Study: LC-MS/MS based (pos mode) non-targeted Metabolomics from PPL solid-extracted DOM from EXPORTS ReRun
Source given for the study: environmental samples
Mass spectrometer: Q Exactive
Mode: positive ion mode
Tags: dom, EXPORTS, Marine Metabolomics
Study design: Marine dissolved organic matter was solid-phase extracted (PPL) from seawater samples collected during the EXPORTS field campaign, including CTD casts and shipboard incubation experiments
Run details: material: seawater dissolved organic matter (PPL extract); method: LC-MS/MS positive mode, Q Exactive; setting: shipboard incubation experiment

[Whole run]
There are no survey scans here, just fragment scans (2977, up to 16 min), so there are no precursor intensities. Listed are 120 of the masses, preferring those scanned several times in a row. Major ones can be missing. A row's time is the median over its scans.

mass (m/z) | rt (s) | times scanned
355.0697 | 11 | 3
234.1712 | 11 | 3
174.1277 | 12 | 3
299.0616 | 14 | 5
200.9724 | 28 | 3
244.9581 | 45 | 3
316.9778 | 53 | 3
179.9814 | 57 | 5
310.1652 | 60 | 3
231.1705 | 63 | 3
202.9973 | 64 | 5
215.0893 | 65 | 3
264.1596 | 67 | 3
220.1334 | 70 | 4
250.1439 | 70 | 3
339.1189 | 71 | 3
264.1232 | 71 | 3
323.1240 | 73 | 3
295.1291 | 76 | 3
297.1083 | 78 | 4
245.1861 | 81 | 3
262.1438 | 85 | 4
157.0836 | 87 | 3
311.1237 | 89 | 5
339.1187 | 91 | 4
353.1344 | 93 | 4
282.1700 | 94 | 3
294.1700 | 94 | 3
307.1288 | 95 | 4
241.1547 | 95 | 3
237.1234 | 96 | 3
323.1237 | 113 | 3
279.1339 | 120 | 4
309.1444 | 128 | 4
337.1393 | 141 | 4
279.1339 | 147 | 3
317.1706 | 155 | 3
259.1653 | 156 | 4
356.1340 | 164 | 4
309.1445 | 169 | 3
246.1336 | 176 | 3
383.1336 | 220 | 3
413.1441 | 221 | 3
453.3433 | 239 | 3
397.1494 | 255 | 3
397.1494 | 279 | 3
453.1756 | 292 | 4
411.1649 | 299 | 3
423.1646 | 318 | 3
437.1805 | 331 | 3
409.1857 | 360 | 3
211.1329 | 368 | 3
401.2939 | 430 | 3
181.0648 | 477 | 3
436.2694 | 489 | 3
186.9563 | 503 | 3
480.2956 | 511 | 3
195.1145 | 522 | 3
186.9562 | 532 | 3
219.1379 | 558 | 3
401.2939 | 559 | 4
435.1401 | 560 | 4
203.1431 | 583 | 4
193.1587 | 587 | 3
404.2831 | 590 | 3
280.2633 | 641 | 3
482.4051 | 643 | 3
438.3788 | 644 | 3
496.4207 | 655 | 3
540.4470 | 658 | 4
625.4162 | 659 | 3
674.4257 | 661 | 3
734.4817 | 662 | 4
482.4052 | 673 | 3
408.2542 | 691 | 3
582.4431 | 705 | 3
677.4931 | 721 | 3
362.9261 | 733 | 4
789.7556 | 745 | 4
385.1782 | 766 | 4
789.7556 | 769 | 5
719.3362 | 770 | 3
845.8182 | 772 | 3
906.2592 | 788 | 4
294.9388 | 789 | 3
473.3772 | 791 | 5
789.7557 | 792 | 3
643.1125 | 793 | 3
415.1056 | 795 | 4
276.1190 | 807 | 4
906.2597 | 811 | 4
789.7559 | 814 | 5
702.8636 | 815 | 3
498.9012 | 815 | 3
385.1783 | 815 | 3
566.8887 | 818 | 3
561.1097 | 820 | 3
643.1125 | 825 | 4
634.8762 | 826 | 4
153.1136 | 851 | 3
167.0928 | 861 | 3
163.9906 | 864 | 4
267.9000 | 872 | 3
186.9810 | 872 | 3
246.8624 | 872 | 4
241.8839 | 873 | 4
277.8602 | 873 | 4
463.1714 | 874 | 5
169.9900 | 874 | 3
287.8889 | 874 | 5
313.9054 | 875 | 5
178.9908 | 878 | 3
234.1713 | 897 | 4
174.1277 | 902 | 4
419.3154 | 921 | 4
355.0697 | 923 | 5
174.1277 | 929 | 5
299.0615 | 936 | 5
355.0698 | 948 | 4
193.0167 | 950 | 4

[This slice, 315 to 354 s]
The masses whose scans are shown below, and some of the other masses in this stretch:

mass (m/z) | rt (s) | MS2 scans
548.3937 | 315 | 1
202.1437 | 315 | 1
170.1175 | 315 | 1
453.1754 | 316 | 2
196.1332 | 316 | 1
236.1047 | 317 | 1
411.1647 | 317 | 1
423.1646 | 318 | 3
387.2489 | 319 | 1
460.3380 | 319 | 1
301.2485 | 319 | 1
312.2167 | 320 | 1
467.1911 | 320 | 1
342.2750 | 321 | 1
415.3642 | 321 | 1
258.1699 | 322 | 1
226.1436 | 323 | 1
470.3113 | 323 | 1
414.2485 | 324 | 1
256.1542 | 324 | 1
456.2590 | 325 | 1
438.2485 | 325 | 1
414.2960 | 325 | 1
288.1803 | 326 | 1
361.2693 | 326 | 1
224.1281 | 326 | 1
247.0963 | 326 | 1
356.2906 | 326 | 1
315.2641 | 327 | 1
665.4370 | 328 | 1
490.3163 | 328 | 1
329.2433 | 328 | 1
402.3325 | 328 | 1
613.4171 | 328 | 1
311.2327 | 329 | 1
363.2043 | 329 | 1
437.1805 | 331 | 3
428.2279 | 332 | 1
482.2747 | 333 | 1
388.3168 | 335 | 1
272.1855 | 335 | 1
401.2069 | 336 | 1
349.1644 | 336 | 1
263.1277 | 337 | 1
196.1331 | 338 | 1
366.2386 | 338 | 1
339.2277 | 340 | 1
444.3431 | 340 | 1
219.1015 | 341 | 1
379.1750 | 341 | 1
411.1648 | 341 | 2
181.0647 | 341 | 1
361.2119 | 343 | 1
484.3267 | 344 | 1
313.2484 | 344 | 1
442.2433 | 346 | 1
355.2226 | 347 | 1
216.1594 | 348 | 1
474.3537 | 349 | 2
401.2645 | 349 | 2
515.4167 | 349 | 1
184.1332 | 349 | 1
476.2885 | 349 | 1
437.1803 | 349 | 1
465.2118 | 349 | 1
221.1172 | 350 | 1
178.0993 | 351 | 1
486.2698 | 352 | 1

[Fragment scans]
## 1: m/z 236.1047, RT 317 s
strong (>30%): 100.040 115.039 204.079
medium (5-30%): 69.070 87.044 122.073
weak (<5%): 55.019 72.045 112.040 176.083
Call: Ion C10H19ClNO3+, likely [M+H]+ of C10H18ClNO3; structure open. Class: Fatty Acyls.
Ranked candidates for C10H18ClNO3 [M+H]+: COC(=O)CCC(=O)NCCCCCCl (in silico) 0.23; other 0.77
Peak assignments: m/z 69.070 C5H9+; m/z 87.044 C4H7O2+; m/z 100.040 C4H6NO2+; m/z 115.039 C5H7O3+; m/z 122.073 C5H13ClN+; m/z 204.079 C9H15ClNO2+ (loss of CH4O)

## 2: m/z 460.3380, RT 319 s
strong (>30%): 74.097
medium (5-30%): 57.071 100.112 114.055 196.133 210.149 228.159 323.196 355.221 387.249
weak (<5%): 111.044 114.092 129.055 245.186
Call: Ion C23H46N3O6+, likely [M+NH4]+ of C23H42N2O6; structure open. This scan alone may not settle the call.
Peak assignments: m/z 57.071 C4H9+; m/z 74.097 C4H12N+; m/z 100.112 C6H14N+; m/z 114.055 C5H8NO2+; m/z 129.055 C6H9O3+; m/z 196.133 C11H18NO2+; m/z 210.149 C12H20NO2+; m/z 228.159 C12H22NO3+; m/z 387.249 C19H35N2O6+ (loss of C4H11N)

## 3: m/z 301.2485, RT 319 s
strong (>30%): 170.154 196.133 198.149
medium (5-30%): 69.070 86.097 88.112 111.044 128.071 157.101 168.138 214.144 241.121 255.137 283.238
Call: Ion C16H33N2O3+, likely [M+H]+ of C16H32N2O3; structure open.
Peak assignments: m/z 69.070 C5H9+; m/z 86.097 C5H12N+; m/z 88.112 C5H14N+; m/z 111.044 C6H7O2+; m/z 128.071 C6H10NO2+; m/z 157.101 C12H13+; m/z 168.138 C10H18NO+; m/z 170.154 C10H20NO+; m/z 198.149 C11H20NO2+; m/z 214.144 C11H20NO3+ (loss of C5H13N); m/z 283.238 C16H31N2O2+ (loss of H2O)

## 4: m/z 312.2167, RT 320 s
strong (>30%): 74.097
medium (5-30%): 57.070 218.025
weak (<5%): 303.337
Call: Composition C17H30NO4+; not identified further.
Peak assignments: m/z 57.070 C4H9+; m/z 74.097 C4H12N+

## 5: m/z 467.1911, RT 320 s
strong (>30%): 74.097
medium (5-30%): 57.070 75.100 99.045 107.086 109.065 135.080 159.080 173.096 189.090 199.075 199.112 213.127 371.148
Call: Ion formula probably C23H31O10+. Much of the strong signal is not assigned to this ion.

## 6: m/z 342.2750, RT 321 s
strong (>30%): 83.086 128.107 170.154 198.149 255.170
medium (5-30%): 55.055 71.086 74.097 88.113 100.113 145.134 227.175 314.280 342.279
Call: Composition C18H36N3O3+; not identified further.
Peak assignments: m/z 55.055 C4H7+; m/z 71.086 C5H11+; m/z 74.097 C4H12N+; m/z 83.086 C6H11+; m/z 88.113 C5H14N+; m/z 100.113 C6H14N+; m/z 128.107 C7H14NO+; m/z 145.134 C7H17N2O+; m/z 170.154 C10H20NO+; m/z 198.149 C11H20NO2+; m/z 227.175 C12H23N2O2+; m/z 255.170 C13H23N2O3+ (loss of C5H13N); m/z 342.279 C18H36N3O3+ precursor

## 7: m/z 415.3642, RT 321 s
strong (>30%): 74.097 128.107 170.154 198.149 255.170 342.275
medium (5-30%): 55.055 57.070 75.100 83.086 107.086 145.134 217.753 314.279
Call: By mass alone: 145.134 C7H17N2O+, 128.107 C7H14NO+, 107.086 C8H11+, 83.086 C6H11+, 74.097 C4H12N+. Formula candidates: C22H47N4O3+ 0.10. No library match.

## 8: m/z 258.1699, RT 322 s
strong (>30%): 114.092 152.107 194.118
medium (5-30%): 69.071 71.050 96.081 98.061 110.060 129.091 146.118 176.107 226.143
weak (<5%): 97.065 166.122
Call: Ion C13H24NO4+, likely [M+H]+ of C13H23NO4; structure open.
Peak assignments: m/z 69.071 C5H9+; m/z 71.050 C4H7O+; m/z 96.081 C6H10N+; m/z 98.061 C5H8NO+; m/z 110.060 C6H8NO+; m/z 114.092 C6H12NO+; m/z 129.091 C7H13O2+; m/z 146.118 C7H16NO2+; m/z 152.107 C9H14NO+; m/z 166.122 C10H16NO+ (loss of C3H8O3); m/z 176.107 C11H14NO+; m/z 194.118 C11H16NO2+; m/z 226.143 C12H20NO3+ (loss of CH4O)

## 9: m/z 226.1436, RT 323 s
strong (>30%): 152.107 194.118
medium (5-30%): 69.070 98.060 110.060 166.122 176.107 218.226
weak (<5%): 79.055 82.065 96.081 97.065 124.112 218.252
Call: Ion C12H20NO3+, likely [M+H]+ of C12H19NO3; structure open.
Peak assignments: m/z 69.070 C5H9+; m/z 98.060 C5H8NO+; m/z 110.060 C6H8NO+; m/z 152.107 C9H14NO+ (loss of C3H6O2); m/z 166.122 C10H16NO+ (loss of C2H4O2); m/z 176.107 C11H14NO+; m/z 194.118 C11H16NO2+ (loss of CH4O)

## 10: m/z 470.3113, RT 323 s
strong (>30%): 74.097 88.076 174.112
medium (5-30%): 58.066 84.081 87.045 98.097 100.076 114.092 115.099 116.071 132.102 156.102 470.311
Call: Tentatively CCC1OC(=O)C(C)C(OC2OC(C)C(O)C(N(C)C)C2O)C(C)CC(C)C(=O)C=CC1C (C25H43NO7, [M+H]+). Class: Organooxygen compounds.
Ranked candidates for C25H43NO7 [M+H]+: CCC1OC(=O)C(C)C(OC2OC(C)C(O)C(N(C)C)C2O)C(C)CC(C)C(=O)C=CC1C 0.52; other 0.48
Peak assignments: m/z 58.066 C3H8N+; m/z 74.097 C4H12N+; m/z 84.081 C5H10N+; m/z 87.045 C4H7O2+; m/z 88.076 C4H10NO+; m/z 98.097 C6H12N+; m/z 100.076 C5H10NO+; m/z 114.092 C6H12NO+; m/z 116.071 C5H10NO2+; m/z 132.102 C6H14NO2+; m/z 156.102 C8H14NO2+; m/z 174.112 C8H16NO3+; m/z 470.311 C25H44NO7+ precursor

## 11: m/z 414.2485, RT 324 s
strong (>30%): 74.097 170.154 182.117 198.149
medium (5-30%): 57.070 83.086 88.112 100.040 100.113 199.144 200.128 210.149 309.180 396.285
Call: By mass alone: 100.113 C6H14N+, 100.040 C4H6NO2+, 88.112 C5H14N+, 83.086 C6H11+, 74.097 C4H12N+. No confident formula. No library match.

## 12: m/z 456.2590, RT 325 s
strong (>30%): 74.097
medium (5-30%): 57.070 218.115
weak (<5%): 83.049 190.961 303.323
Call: By mass alone: 74.097 C4H12N+. Formula candidates: C23H38NO8+ 0.63. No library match.

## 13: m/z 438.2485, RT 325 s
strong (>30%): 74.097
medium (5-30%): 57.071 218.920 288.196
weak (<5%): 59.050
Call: Ion formula probably C23H36NO7+.
Peak assignments: m/z 57.071 C4H9+; m/z 59.050 C3H7O+; m/z 74.097 C4H12N+; m/z 288.196 C18H26NO2+

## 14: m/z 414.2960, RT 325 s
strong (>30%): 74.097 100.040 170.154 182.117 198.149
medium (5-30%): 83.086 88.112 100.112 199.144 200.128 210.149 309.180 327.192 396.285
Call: Ion C21H40N3O5+, likely [M+H]+ of C21H39N3O5; structure open. Class: Fatty Acyls.
Peak assignments: m/z 74.097 C4H12N+; m/z 83.086 C6H11+; m/z 88.112 C5H14N+; m/z 100.040 C4H6NO2+; m/z 100.112 C6H14N+; m/z 170.154 C10H20NO+; m/z 182.117 C10H16NO2+; m/z 198.149 C11H20NO2+; m/z 199.144 C10H19N2O2+; m/z 200.128 C10H18NO3+; m/z 210.149 C12H20NO2+; m/z 327.192 C16H27N2O5+ (loss of C5H13N)

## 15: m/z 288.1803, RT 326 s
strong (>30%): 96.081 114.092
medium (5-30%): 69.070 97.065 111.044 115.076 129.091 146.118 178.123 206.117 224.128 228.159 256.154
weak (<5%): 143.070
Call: Ion C14H26NO5+, likely [M+H]+ of C14H25NO5; structure open. Class: Fatty Acyls.
Ranked candidates for C14H25NO5 [M+H]+: COC(=O)CCCCCNC(=O)CCCCCC(=O)O (in silico) 0.10; COC(=O)CCCCCNC(=O)CCCCC(=O)OC (in silico) 0.05; other 0.85
Peak assignments: m/z 69.070 C5H9+; m/z 96.081 C6H10N+; m/z 97.065 C6H9O+; m/z 111.044 C6H7O2+; m/z 114.092 C6H12NO+; m/z 115.076 C6H11O2+; m/z 129.091 C7H13O2+; m/z 146.118 C7H16NO2+; m/z 178.123 C11H16NO+; m/z 206.117 C12H16NO2+; m/z 224.128 C12H18NO3+; m/z 228.159 C12H22NO3+ (loss of C2H4O2); m/z 256.154 C13H22NO4+ (loss of CH4O)

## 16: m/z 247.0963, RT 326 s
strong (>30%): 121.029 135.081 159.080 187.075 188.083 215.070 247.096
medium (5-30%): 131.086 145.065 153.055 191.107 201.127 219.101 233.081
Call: Composition C14H15O4+; not identified further. Possibly formed in the source.
Peak assignments: m/z 121.029 C7H5O2+; m/z 131.086 C10H11+; m/z 135.081 C9H11O+; m/z 145.065 C10H9O+; m/z 153.055 C8H9O3+ (loss of C6H6O); m/z 159.080 C11H11O+ (loss of C3H4O3); m/z 187.075 C12H11O2+ (loss of C2H4O2); m/z 188.083 C12H12O2+•; m/z 191.107 C12H15O2+ (loss of C2O2); m/z 215.070 C13H11O3+ (loss of CH4O); m/z 233.081 C13H13O4+ (loss of CH2); m/z 247.096 C14H15O4+ precursor

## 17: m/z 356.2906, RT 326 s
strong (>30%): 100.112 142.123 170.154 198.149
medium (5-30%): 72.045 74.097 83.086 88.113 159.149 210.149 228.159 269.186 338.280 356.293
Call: Composition C19H38N3O3+; not identified further.
Peak assignments: m/z 72.045 C3H6NO+; m/z 74.097 C4H12N+; m/z 83.086 C6H11+; m/z 88.113 C5H14N+; m/z 100.112 C6H14N+; m/z 142.123 C8H16NO+; m/z 159.149 C8H19N2O+; m/z 170.154 C10H20NO+; m/z 198.149 C11H20NO2+; m/z 210.149 C12H20NO2+; m/z 228.159 C12H22NO3+; m/z 269.186 C14H25N2O3+ (loss of C5H13N); m/z 338.280 C19H36N3O2+ (loss of H2O); m/z 356.293 C19H38N3O3+ precursor

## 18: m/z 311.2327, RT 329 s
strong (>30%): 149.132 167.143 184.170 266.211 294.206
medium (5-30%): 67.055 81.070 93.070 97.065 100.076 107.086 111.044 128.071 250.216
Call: Ion formula probably C17H31N2O3+.
Peak assignments: m/z 67.055 C5H7+; m/z 81.070 C6H9+; m/z 93.070 C7H9+; m/z 97.065 C6H9O+; m/z 100.076 C5H10NO+; m/z 107.086 C8H11+; m/z 111.044 C6H7O2+; m/z 128.071 C6H10NO2+; m/z 149.132 C11H17+; m/z 167.143 C11H19O+; m/z 184.170 C11H22NO+; m/z 266.211 C16H28NO2+ (loss of CH3NO); m/z 294.206 C17H28NO3+ (loss of NH3)

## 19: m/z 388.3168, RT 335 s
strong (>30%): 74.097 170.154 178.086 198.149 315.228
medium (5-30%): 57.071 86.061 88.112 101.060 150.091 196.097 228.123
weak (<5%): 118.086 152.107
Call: Composition C20H42N3O4+; not identified further. This ion alone may not settle the call.
Peak assignments: m/z 57.071 C4H9+; m/z 74.097 C4H12N+; m/z 86.061 C4H8NO+; m/z 88.112 C5H14N+; m/z 101.060 C5H9O2+; m/z 118.086 C5H12NO2+; m/z 150.091 C9H12NO+; m/z 152.107 C9H14NO+; m/z 170.154 C10H20NO+; m/z 178.086 C10H12NO2+; m/z 196.097 C10H14NO3+; m/z 198.149 C11H20NO2+; m/z 315.228 C16H31N2O4+ (loss of C4H11N)

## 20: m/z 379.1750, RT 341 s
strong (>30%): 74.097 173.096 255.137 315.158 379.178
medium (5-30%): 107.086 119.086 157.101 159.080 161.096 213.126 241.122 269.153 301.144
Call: Ion C20H27O7+, likely [M+H]+ of C20H26O7; structure open.
Ranked candidates for C20H26O7 [M+H]+: Chaparrinone, CC1=CC(=O)C(O)C2(C)C1CC1OC(=O)CC3C(C)C(O)C4(O)OCC13C42 0.10; other 0.90
Peak assignments: m/z 107.086 C8H11+; m/z 119.086 C9H11+; m/z 157.101 C12H13+; m/z 159.080 C11H11O+; m/z 161.096 C11H13O+; m/z 173.096 C12H13O+; m/z 241.122 C16H17O2+; m/z 301.144 C18H21O4+ (loss of C2H6O3); m/z 379.178 C20H27O7+ precursor

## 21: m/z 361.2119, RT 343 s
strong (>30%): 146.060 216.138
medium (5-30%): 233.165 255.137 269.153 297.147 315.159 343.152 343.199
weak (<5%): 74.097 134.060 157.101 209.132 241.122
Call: Ion C20H29N2O4+, likely [M+H]+ of C20H28N2O4; structure open.
Peak assignments: m/z 74.097 C4H12N+; m/z 134.060 C8H8NO+; m/z 146.060 C9H8NO+; m/z 157.101 C12H13+; m/z 216.138 C14H18NO+; m/z 233.165 C14H21N2O+

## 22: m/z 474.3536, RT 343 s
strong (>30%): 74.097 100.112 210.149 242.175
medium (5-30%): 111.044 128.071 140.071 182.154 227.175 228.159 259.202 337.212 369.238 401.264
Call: Ion formula probably C24H48N3O6+. This scan alone may not settle the call.
Peak assignments: m/z 74.097 C4H12N+; m/z 100.112 C6H14N+; m/z 111.044 C6H7O2+; m/z 128.071 C6H10NO2+; m/z 140.071 C7H10NO2+; m/z 182.154 C11H20NO+; m/z 210.149 C12H20NO2+; m/z 227.175 C12H23N2O2+; m/z 228.159 C12H22NO3+; m/z 242.175 C13H24NO3+; m/z 259.202 C13H27N2O3+; m/z 401.264 C20H37N2O6+ (loss of C4H11N)

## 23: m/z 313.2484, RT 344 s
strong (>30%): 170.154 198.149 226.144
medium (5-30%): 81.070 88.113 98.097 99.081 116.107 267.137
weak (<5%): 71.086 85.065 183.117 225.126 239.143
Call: Ion C17H33N2O3+, likely [M+H]+ of C17H32N2O3; structure open.
Ranked candidates for C17H32N2O3 [M+H]+: CCCCCNC(=O)CCCCC(=O)NCCCCCC=O (in silico) 0.11; other 0.89
Peak assignments: m/z 71.086 C5H11+; m/z 81.070 C6H9+; m/z 85.065 C5H9O+; m/z 88.113 C5H14N+; m/z 98.097 C6H12N+; m/z 99.081 C6H11O+; m/z 116.107 C6H14NO+; m/z 170.154 C10H20NO+; m/z 198.149 C11H20NO2+; m/z 226.144 C12H20NO3+ (loss of C5H13N)

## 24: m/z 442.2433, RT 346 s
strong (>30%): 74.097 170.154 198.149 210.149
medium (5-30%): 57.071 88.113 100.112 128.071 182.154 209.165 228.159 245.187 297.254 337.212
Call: Ion formula probably C22H36NO8+. This scan alone may not settle the call.
Peak assignments: m/z 57.071 C4H9+; m/z 170.154 C10H20NO+; m/z 182.154 C11H20NO+; m/z 198.149 C11H20NO2+; m/z 210.149 C12H20NO2+; m/z 228.159 C12H22NO3+

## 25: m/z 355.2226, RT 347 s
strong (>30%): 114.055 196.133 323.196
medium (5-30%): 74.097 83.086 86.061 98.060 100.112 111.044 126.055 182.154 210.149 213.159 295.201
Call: Ion C18H31N2O5+, likely [M+H]+ of C18H30N2O5; structure open.
Peak assignments: m/z 74.097 C4H12N+; m/z 83.086 C6H11+; m/z 86.061 C4H8NO+; m/z 98.060 C5H8NO+; m/z 100.112 C6H14N+; m/z 111.044 C6H7O2+; m/z 114.055 C5H8NO2+; m/z 126.055 C6H8NO2+; m/z 182.154 C11H20NO+; m/z 196.133 C11H18NO2+; m/z 210.149 C12H20NO2+; m/z 213.159 C11H21N2O2+

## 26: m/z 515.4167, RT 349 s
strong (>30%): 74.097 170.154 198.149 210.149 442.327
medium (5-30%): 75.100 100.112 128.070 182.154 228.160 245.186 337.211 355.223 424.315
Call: By mass alone: 128.070 C6H10NO2+, 100.112 C6H14N+, 74.097 C4H12N+. No confident formula. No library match.

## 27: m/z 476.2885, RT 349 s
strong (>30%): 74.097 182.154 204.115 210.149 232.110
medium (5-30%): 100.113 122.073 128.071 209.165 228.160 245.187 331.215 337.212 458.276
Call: By mass alone: 128.071 C6H10NO2+, 100.113 C6H14N+, 74.097 C4H12N+. No confident formula. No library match.

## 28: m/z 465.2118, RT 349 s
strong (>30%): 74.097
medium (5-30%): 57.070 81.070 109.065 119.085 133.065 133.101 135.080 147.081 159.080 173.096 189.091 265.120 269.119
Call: Ion formula probably C24H33O9+. Much of the strong signal is not assigned to this ion.

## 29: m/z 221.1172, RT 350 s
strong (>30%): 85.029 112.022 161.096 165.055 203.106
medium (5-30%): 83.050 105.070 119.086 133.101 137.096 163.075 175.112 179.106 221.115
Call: Ion C13H17O3+, likely [M+H]+ of C13H16O3; structure open.
Peak assignments: m/z 83.050 C5H7O+; m/z 85.029 C4H5O2+; m/z 105.070 C8H9+; m/z 119.086 C9H11+; m/z 133.101 C10H13+ (loss of C3H4O3); m/z 137.096 C9H13O+ (loss of C4H4O2); m/z 161.096 C11H13O+ (loss of C2H4O2); m/z 163.075 C10H11O2+ (loss of C3H6O); m/z 165.055 C9H9O3+ (loss of C4H8); m/z 175.112 C12H15O+ (loss of CH2O2); m/z 179.106 C11H15O2+ (loss of C2H2O); m/z 203.106 C13H15O2+ (loss of H2O)

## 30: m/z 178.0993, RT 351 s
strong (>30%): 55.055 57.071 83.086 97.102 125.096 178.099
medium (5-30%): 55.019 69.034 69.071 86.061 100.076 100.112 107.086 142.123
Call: Ion C8H17ClNO+, likely [M+H]+ of C8H16ClNO; structure open.
Ranked candidates for C8H16ClNO [M+H]+: 8-chlorooctanamide, NC(=O)CCCCCCCCl 0.34; 3-chlorooctanamide, CCCCCC(Cl)CC(N)=O 0.06; other 0.60
Peak assignments: m/z 55.019 C3H3O+; m/z 55.055 C4H7+; m/z 57.071 C4H9+; m/z 69.034 C4H5O+; m/z 69.071 C5H9+; m/z 83.086 C6H11+ (loss of C2H6ClNO); m/z 86.061 C4H8NO+ (loss of C4H9Cl); m/z 97.102 C7H13+ (loss of CH4ClNO); m/z 100.076 C5H10NO+ (loss of C3H7Cl); m/z 100.112 C6H14N+ (loss of C2H3ClO); m/z 142.123 C8H16NO+ (loss of HCl); m/z 178.099 C8H17ClNO+ precursor

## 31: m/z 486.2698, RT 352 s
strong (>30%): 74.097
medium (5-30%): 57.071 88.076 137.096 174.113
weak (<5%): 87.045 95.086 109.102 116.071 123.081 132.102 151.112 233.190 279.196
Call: Formula candidates: C24H40NO9+ 0.71. If C24H40NO9+: peaks explained: 174.113 C8H16NO3+, 151.112 C10H15O+, 137.096 C9H13O+, 95.086 C7H11+, 57.071 C4H9+. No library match.

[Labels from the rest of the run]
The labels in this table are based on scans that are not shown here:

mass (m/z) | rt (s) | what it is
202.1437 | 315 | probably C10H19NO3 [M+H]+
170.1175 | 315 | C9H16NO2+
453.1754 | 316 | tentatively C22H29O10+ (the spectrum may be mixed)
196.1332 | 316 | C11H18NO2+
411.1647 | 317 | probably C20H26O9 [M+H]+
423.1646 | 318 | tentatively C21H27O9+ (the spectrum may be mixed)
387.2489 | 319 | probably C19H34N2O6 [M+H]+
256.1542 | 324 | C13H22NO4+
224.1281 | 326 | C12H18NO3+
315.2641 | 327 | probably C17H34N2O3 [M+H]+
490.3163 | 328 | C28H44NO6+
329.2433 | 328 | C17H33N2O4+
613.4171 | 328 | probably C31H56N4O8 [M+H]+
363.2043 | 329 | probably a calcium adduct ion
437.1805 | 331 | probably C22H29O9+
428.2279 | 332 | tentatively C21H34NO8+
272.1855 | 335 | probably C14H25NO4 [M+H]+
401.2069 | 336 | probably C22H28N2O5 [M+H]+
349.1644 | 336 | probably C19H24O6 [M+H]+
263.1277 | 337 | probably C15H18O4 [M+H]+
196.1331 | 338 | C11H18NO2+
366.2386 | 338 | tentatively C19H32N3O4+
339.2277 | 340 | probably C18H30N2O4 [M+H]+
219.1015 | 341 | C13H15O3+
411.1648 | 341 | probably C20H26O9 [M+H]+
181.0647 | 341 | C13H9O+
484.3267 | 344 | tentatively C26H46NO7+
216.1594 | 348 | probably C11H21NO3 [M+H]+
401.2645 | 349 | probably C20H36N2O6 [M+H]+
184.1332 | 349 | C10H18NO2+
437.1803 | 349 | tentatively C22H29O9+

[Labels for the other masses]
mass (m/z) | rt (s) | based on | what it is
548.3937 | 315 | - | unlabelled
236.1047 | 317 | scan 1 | probably C10H18ClNO3 [M+H]+
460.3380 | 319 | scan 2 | probably C23H42N2O6 [M+NH4]+
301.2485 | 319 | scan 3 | probably C16H32N2O3 [M+H]+
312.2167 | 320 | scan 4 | C17H30NO4+
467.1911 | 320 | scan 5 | tentatively C23H31O10+ (the spectrum may be mixed)
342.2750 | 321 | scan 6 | C18H36N3O3+
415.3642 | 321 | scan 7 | unlabelled
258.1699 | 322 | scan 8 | probably C13H23NO4 [M+H]+
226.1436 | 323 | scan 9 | probably C12H19NO3 [M+H]+
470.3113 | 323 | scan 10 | tentatively CCC1OC(=O)C(C)C(OC2OC(C)C(O)C(N(C)C)C2O)C(C)CC(C)C(=O)C=CC1C, C25H43NO7 [M+H]+
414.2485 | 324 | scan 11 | unlabelled
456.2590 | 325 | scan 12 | unlabelled
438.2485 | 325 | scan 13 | tentatively C23H36NO7+
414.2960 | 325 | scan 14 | probably C21H39N3O5 [M+H]+
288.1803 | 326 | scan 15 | probably C14H25NO5 [M+H]+
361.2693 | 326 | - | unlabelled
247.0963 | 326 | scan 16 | C14H15O4+
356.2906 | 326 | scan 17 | C19H38N3O3+
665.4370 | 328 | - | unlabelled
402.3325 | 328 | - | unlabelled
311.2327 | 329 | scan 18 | tentatively C17H31N2O3+
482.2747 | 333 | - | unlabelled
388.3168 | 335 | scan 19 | probably C20H42N3O4+
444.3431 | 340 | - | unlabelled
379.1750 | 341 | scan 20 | probably C20H26O7 [M+H]+
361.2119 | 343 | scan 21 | probably C20H28N2O4 [M+H]+
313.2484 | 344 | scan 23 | probably C17H32N2O3 [M+H]+
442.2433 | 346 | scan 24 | tentatively C22H36NO8+
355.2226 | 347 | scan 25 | probably C18H30N2O5 [M+H]+
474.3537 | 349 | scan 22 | tentatively C24H48N3O6+
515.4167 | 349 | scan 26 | unlabelled
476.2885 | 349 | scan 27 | unlabelled
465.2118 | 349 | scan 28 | tentatively C24H33O9+ (the spectrum may be mixed)
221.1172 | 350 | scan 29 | probably C13H16O3 [M+H]+
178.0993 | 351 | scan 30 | probably C8H16ClNO [M+H]+
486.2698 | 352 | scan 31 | unlabelled